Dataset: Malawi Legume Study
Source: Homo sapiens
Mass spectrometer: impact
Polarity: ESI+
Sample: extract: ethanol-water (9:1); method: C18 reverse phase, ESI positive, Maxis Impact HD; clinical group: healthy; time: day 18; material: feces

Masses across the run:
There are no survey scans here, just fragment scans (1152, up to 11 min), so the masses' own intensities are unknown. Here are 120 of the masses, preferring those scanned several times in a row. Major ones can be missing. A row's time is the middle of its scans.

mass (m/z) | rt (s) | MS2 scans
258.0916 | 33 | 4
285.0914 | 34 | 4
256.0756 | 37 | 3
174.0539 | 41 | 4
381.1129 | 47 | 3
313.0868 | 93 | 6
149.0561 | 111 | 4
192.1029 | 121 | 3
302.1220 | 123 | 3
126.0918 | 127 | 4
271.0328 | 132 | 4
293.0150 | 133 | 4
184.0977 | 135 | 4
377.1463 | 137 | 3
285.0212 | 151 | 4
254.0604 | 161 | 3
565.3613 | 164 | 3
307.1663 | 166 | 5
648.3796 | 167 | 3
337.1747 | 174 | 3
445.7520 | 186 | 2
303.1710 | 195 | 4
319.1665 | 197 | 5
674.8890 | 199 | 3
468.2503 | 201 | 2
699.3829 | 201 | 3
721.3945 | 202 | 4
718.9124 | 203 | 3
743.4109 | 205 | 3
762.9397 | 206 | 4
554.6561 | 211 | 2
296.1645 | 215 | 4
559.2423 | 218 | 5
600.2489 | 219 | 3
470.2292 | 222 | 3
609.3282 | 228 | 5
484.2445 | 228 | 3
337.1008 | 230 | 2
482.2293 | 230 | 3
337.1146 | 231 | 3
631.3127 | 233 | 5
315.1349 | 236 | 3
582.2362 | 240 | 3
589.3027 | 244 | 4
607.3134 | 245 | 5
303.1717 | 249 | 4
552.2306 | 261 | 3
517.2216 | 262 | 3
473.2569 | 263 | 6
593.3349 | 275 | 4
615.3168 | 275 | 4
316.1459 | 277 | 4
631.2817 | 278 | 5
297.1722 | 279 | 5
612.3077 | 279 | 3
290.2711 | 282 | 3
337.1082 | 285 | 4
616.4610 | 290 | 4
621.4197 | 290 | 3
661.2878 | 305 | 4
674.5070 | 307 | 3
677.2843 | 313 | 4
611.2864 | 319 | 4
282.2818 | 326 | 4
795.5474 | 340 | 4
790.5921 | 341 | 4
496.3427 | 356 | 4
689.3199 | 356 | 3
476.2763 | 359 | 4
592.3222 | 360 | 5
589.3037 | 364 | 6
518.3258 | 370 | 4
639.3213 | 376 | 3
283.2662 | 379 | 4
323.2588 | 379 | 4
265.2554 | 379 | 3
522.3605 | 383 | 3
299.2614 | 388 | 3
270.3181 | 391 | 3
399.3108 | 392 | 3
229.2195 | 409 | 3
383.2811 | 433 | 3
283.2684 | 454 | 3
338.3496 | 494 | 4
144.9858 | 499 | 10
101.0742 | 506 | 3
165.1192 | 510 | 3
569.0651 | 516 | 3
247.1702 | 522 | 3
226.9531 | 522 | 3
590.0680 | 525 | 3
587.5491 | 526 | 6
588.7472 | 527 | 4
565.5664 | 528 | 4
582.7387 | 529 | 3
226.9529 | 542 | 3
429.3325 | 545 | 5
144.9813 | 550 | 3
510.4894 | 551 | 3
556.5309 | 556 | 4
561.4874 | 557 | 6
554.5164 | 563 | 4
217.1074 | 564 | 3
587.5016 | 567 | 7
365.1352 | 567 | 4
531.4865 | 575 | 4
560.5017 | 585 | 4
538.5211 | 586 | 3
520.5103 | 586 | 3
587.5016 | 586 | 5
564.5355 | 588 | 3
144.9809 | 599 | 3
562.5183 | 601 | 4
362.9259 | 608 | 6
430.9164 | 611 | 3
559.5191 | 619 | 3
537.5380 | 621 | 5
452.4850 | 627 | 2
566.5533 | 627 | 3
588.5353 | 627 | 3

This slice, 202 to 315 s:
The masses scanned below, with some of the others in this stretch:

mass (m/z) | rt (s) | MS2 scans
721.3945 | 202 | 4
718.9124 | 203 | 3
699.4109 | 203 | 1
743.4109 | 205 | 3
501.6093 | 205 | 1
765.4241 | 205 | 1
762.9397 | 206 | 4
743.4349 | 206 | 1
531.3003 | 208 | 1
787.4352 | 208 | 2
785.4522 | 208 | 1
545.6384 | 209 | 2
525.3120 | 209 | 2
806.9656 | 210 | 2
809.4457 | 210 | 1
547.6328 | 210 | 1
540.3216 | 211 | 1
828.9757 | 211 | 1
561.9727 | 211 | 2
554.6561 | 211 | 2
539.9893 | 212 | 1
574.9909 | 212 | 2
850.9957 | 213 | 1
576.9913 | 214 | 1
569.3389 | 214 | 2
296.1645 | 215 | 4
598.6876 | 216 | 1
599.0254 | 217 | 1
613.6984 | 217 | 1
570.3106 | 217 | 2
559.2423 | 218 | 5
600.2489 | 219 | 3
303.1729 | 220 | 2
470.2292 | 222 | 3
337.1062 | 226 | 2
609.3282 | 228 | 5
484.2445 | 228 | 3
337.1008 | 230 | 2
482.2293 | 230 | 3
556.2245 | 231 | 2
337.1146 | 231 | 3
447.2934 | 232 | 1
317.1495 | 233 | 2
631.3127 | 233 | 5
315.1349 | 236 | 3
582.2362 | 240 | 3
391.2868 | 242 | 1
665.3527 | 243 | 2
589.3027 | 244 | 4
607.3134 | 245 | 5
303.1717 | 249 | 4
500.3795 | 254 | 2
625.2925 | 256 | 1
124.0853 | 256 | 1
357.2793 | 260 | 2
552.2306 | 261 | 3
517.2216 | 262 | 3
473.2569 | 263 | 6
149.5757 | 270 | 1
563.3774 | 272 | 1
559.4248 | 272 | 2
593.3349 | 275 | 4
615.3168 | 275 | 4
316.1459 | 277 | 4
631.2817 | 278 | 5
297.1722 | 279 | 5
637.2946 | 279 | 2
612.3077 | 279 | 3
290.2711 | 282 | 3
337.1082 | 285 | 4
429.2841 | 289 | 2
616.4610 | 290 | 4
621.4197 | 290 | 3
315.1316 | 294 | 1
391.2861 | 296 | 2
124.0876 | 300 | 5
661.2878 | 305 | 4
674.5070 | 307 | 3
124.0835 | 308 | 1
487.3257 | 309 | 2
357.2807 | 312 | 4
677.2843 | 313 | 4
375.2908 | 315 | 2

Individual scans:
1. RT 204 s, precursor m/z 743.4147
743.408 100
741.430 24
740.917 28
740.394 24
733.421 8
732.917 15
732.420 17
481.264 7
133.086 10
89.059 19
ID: Small ions: 89.059 C4H9O2+.

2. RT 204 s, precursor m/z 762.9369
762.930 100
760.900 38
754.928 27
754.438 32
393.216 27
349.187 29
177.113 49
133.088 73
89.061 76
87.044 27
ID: Small ions: 89.061 C4H9O2+, 87.044 C4H7O2+.

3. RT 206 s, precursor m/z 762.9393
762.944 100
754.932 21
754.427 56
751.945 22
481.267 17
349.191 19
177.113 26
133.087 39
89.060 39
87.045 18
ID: Small ions: 89.060 C4H9O2+, 87.045 C4H7O2+.

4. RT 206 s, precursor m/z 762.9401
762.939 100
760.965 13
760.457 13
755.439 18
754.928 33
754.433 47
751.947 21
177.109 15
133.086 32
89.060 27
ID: Small ions: 89.060 C4H9O2+.

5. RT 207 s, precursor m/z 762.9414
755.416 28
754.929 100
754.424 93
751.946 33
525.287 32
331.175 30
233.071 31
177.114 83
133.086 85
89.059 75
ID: Small ions: 89.059 C4H9O2+.

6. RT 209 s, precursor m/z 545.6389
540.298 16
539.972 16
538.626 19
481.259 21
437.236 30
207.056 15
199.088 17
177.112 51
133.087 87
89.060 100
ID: Small ions: 133.087 C6H13O3+, 89.060 C4H9O2+.

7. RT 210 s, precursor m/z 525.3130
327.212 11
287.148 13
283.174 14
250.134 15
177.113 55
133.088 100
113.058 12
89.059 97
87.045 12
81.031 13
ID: Small ions: 89.059 C4H9O2+, 87.045 C4H7O2+.

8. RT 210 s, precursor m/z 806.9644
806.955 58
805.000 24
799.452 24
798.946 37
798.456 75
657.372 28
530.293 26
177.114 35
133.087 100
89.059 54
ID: Small ions: 89.059 C4H9O2+.

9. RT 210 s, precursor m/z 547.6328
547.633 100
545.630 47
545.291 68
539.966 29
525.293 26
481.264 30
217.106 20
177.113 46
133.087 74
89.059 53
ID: Small ions: 89.059 C4H9O2+.

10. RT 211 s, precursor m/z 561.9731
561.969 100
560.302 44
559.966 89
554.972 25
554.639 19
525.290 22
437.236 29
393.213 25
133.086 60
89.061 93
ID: Small ions: 89.061 C4H9O2+.

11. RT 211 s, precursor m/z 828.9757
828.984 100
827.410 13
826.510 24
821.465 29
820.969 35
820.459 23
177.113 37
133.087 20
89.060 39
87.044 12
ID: Small ions: 89.060 C4H9O2+, 87.044 C4H7O2+.

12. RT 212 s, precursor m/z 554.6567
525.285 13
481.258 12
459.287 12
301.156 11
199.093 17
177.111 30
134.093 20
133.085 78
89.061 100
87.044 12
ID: Small ions: 89.061 C4H9O2+, 87.044 C4H7O2+.

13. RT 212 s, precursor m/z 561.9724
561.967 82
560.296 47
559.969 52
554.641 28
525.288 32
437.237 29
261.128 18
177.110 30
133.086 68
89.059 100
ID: Small ions: 89.059 C4H9O2+.

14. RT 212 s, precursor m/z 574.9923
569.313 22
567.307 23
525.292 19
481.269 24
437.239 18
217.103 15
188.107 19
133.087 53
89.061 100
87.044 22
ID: Small ions: 89.061 C4H9O2+, 87.044 C4H7O2+.

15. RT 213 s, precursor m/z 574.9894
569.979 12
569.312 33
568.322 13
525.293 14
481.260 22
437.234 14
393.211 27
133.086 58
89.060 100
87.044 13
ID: Small ions: 89.060 C4H9O2+, 87.044 C4H7O2+.

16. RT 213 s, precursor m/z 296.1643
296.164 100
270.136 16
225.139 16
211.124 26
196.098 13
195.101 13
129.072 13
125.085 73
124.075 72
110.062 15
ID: Best ion formula, uncertain: C19H22NO2+.

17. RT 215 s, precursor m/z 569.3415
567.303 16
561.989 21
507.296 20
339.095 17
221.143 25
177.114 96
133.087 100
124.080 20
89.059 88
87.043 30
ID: Small ions: 89.059 C4H9O2+.

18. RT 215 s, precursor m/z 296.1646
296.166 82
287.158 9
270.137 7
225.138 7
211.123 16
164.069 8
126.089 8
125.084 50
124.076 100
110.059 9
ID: C19H22NO2+; most likely C19H21NO2 as [M+H]+. No structure assigned. This scan alone may not settle the call.
Annotated peaks: 296.166 C19H22NO2+ precursor; 164.069 C9H10NO2+ (loss of C10H12); 124.076 C7H10NO+ (loss of C12H12O); 110.059 C6H8NO+ (loss of C13H14O)

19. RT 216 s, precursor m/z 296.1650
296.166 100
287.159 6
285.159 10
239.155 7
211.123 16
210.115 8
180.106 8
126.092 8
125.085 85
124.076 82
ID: C19H22NO2+; most likely C19H21NO2 as [M+H]+. No structure assigned. This scan alone may not settle the call.
Annotated peaks: 296.166 C19H22NO2+ precursor; 126.092 C7H12NO+ (loss of C12H10O); 124.076 C7H10NO+ (loss of C12H12O)

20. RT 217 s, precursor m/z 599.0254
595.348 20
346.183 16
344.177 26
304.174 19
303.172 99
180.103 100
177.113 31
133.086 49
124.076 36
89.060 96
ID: Small ions: 89.060 C4H9O2+.

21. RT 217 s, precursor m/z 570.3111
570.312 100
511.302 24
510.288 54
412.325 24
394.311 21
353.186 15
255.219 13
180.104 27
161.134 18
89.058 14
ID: Best ion formula, uncertain: C29H48NO8S+. This scan alone may not settle the call.
Annotated peaks: 570.312 C29H48NO8S+ precursor; 510.288 C27H44NO6S+ (loss of C2H4O2); 161.134 C12H17+

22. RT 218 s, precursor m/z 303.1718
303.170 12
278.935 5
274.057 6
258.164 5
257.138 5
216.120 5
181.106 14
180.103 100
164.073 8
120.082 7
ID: C17H23N2O3+; most likely C17H22N2O3 as [M+H]+. No structure assigned. This scan alone may not settle the call.
Annotated peaks: 303.170 C17H23N2O3+ precursor; 180.103 C10H14NO2+ (loss of C7H9NO); 120.082 C8H10N+ (loss of C9H13NO3)

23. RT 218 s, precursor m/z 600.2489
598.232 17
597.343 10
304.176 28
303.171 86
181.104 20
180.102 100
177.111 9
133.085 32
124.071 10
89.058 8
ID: Small ions: 89.058 C4H9O2+.

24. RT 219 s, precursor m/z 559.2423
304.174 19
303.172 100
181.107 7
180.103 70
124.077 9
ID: Formula candidates: C30H36N2NaO7+, score 0.15. Small ions: 124.077 C7H10NO+.

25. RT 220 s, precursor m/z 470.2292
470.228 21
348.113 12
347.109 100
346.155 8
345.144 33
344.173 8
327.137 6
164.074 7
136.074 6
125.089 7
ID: Best ion formula, uncertain: C25H32N3O6+.
Annotated peaks: 470.228 C25H32N3O6+ precursor; 345.144 C18H21N2O5+ (loss of C7H11NO); 327.137 C23H19O2+

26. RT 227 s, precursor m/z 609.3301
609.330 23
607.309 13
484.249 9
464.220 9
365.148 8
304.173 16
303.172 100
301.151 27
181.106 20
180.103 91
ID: C33H45N4O7+; most likely C33H44N4O7 as [M+H]+. No structure assigned. Likely class: Tetrapyrroles and derivatives. This scan alone may not settle the call.
Chance of each structure for C33H44N4O7 [M+H]+: 0.25 CCC1=C(C)C(Cc2[nH]c(Cc3[nH]c(CC4NC(=O)C(C)=C4CCO)c(C)c3CCC(=O)O)c(CCC(=O)O)c2C)NC1=O; 0.03 CC=C1C(=O)NC(Cc2[nH]c(Cc3[nH]c(=CC4NC(=O)C(C)C4CC)c(=CO)c3CCC(=O)O)c(CCC(=O)O)c2C)C1C; 0.03 CCC1C(=O)NC(Cc2[nH]c(Cc3[nH]c(C=C4NC(=O)C(C)C4CC)c(C)c3CCC(=O)O)c(CCC(=O)O)c2C)C1=CO; 0.69 other
Annotated peaks: 609.330 C33H45N4O7+ precursor; 484.249 C31H34NO4+; 301.151 C12H21N4O5+; 180.103 C10H14NO2+

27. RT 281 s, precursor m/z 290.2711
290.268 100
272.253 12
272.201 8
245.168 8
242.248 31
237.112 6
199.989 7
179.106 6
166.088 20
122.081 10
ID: Best ion formula, uncertain: C16H36NO3+. This scan alone may not settle the call.

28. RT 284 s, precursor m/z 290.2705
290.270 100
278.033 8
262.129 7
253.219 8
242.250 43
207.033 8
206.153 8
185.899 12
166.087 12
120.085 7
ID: Best ion formula, uncertain: C16H36NO3+. This scan alone may not settle the call.

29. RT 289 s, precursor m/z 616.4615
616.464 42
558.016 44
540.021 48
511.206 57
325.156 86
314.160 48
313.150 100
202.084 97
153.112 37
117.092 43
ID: Best ion formula, uncertain: C30H66NO11+. This scan alone may not settle the call.

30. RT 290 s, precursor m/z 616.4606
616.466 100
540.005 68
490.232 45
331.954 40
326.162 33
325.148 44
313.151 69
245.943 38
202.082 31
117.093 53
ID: Composition C30H66NO11+; not identified further. This scan alone may not settle the call. Much of the strong signal is not assigned to this ion.

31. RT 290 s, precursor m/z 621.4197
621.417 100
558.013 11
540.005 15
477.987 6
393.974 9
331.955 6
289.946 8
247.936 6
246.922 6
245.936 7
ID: Composition C30H62NaO11+; not identified further. This ion alone may not settle the call.

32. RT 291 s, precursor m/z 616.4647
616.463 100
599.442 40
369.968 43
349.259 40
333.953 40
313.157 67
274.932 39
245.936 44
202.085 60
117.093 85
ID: Composition C30H66NO11+; not identified further. This scan alone may not settle the call. Much of the strong signal is not assigned to this ion.

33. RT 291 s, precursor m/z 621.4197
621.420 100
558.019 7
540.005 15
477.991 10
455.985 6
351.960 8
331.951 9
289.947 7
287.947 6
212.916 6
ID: Composition C30H62NaO11+; not identified further. This ion alone may not settle the call.

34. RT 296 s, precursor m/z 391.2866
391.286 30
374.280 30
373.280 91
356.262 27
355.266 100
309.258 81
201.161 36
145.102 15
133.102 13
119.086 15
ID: Composition C24H39O4+; not identified further. This scan alone may not settle the call.

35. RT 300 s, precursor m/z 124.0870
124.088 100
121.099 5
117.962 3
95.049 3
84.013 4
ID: Composition C6H10N3+; not identified further. This scan alone may not settle the call.

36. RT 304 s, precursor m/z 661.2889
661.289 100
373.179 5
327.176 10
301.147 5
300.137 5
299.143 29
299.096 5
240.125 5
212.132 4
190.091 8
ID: Unassigned.

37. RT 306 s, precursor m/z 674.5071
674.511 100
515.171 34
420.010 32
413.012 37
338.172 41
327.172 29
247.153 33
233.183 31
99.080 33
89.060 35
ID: Best ion formula, uncertain: C33H72NO12+. This scan alone may not settle the call. Much of the strong signal is not assigned to this ion.

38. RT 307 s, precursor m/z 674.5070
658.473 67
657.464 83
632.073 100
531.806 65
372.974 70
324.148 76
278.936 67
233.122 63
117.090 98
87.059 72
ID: Best ion formula, uncertain: C33H72NO12+. This scan alone may not settle the call.

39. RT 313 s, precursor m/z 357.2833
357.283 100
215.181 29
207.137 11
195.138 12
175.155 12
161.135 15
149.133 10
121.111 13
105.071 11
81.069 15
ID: Small ions: 149.133 C11H17+, 105.071 C8H9+.

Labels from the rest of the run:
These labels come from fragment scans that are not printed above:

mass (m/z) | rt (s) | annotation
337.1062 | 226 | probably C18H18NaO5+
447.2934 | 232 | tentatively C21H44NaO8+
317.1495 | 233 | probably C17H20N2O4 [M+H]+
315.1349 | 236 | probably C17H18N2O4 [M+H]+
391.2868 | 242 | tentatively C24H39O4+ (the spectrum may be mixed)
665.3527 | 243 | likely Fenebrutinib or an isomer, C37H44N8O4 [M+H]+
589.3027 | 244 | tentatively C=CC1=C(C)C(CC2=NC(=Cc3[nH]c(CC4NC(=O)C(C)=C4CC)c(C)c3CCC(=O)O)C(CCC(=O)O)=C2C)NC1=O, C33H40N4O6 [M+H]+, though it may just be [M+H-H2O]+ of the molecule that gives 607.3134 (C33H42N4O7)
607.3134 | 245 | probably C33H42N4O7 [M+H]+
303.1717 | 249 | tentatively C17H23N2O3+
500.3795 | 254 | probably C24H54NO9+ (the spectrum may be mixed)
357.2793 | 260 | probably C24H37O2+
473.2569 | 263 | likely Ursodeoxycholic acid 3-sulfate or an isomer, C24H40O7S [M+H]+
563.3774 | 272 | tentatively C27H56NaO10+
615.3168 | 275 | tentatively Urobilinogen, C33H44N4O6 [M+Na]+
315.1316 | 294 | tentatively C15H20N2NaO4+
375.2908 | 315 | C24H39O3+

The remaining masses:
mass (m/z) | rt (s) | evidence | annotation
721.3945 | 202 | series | likely a PEG-type polymer or detergent, in a series 44.026 Da apart in neutral mass
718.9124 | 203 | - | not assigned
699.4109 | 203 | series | likely a PEG-type polymer or detergent, in a series 44.026 Da apart in neutral mass
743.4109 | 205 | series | likely a PEG-type polymer or detergent, in a series 44.026 Da apart in neutral mass
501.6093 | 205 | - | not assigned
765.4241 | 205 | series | likely a PEG-type polymer or detergent, in a series 44.026 Da apart in neutral mass
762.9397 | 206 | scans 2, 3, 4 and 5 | not assigned
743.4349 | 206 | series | likely a PEG-type polymer or detergent, in a series 44.026 Da apart in neutral mass
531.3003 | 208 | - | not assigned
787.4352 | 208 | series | likely a PEG-type polymer or detergent, in a series 44.026 Da apart in neutral mass
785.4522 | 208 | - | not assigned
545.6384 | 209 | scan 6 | not assigned
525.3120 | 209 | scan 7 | not assigned
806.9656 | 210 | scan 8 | not assigned
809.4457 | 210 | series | likely a PEG-type polymer or detergent, in a series 44.026 Da apart in neutral mass
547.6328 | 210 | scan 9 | not assigned
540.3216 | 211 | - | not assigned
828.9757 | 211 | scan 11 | not assigned
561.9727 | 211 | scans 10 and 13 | not assigned
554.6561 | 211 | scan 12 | not assigned
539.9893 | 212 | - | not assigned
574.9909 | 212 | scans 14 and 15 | not assigned
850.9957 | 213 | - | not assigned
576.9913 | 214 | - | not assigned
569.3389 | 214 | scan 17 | not assigned
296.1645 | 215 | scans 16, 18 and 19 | probably C19H21NO2 [M+H]+
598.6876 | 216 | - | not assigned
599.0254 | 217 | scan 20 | not assigned
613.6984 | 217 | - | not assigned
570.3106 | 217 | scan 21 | tentatively C29H48NO8S+
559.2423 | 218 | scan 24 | not assigned
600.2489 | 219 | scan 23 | not assigned
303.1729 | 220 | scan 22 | probably C17H22N2O3 [M+H]+
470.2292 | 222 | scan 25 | tentatively C25H32N3O6+
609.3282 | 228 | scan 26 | probably C33H44N4O7 [M+H]+
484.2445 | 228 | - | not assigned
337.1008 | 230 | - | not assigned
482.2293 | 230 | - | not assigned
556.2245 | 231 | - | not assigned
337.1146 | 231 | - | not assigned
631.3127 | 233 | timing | probably [M+Na]+ of the molecule that gives 609.3282 (C33H44N4O7)
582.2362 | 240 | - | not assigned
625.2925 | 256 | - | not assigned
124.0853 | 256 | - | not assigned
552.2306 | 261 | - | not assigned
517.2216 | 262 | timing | probably [M+2Na-H]+ of the molecule that gives 473.2569 (likely Ursodeoxycholic acid 3-sulfate or an isomer)
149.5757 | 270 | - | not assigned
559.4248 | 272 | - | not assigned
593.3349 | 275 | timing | probably [M+H]+ of the molecule that gives 615.3168 (tentatively Urobilinogen)
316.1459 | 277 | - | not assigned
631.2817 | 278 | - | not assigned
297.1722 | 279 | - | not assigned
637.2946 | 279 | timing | probably [M+2Na-H]+ of the molecule that gives 615.3168 (tentatively Urobilinogen)
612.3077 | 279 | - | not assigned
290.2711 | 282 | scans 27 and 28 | tentatively C16H36NO3+
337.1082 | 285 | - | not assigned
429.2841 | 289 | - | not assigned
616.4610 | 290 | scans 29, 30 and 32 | tentatively C30H66NO11+
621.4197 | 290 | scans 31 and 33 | probably C30H62NaO11+
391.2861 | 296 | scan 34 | probably C24H39O4+
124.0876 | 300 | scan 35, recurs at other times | probably C6H10N3+ (perhaps background, or a peak's tail)
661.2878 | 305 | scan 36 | not assigned
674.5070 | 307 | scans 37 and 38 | tentatively C33H72NO12+ (the spectrum may be mixed)
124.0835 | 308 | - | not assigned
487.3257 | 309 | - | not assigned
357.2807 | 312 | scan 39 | not assigned
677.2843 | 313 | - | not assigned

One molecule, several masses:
- At 228 s, 2 masses probably come from one molecule, C33H44N4O7: 609.3282 [M+H]+ and 631.3127 [M+Na]+.
- At 263 s, 2 masses probably come from one molecule, likely Ursodeoxycholic acid 3-sulfate or an isomer (C24H40O7S): 473.2569 [M+H]+ and 517.2216 [M+2Na-H]+.
- At 275 s, 3 masses probably come from one molecule, tentatively Urobilinogen (C33H44N4O6): 615.3168 [M+Na]+, 593.3349 [M+H]+ and 637.2946 [M+2Na-H]+.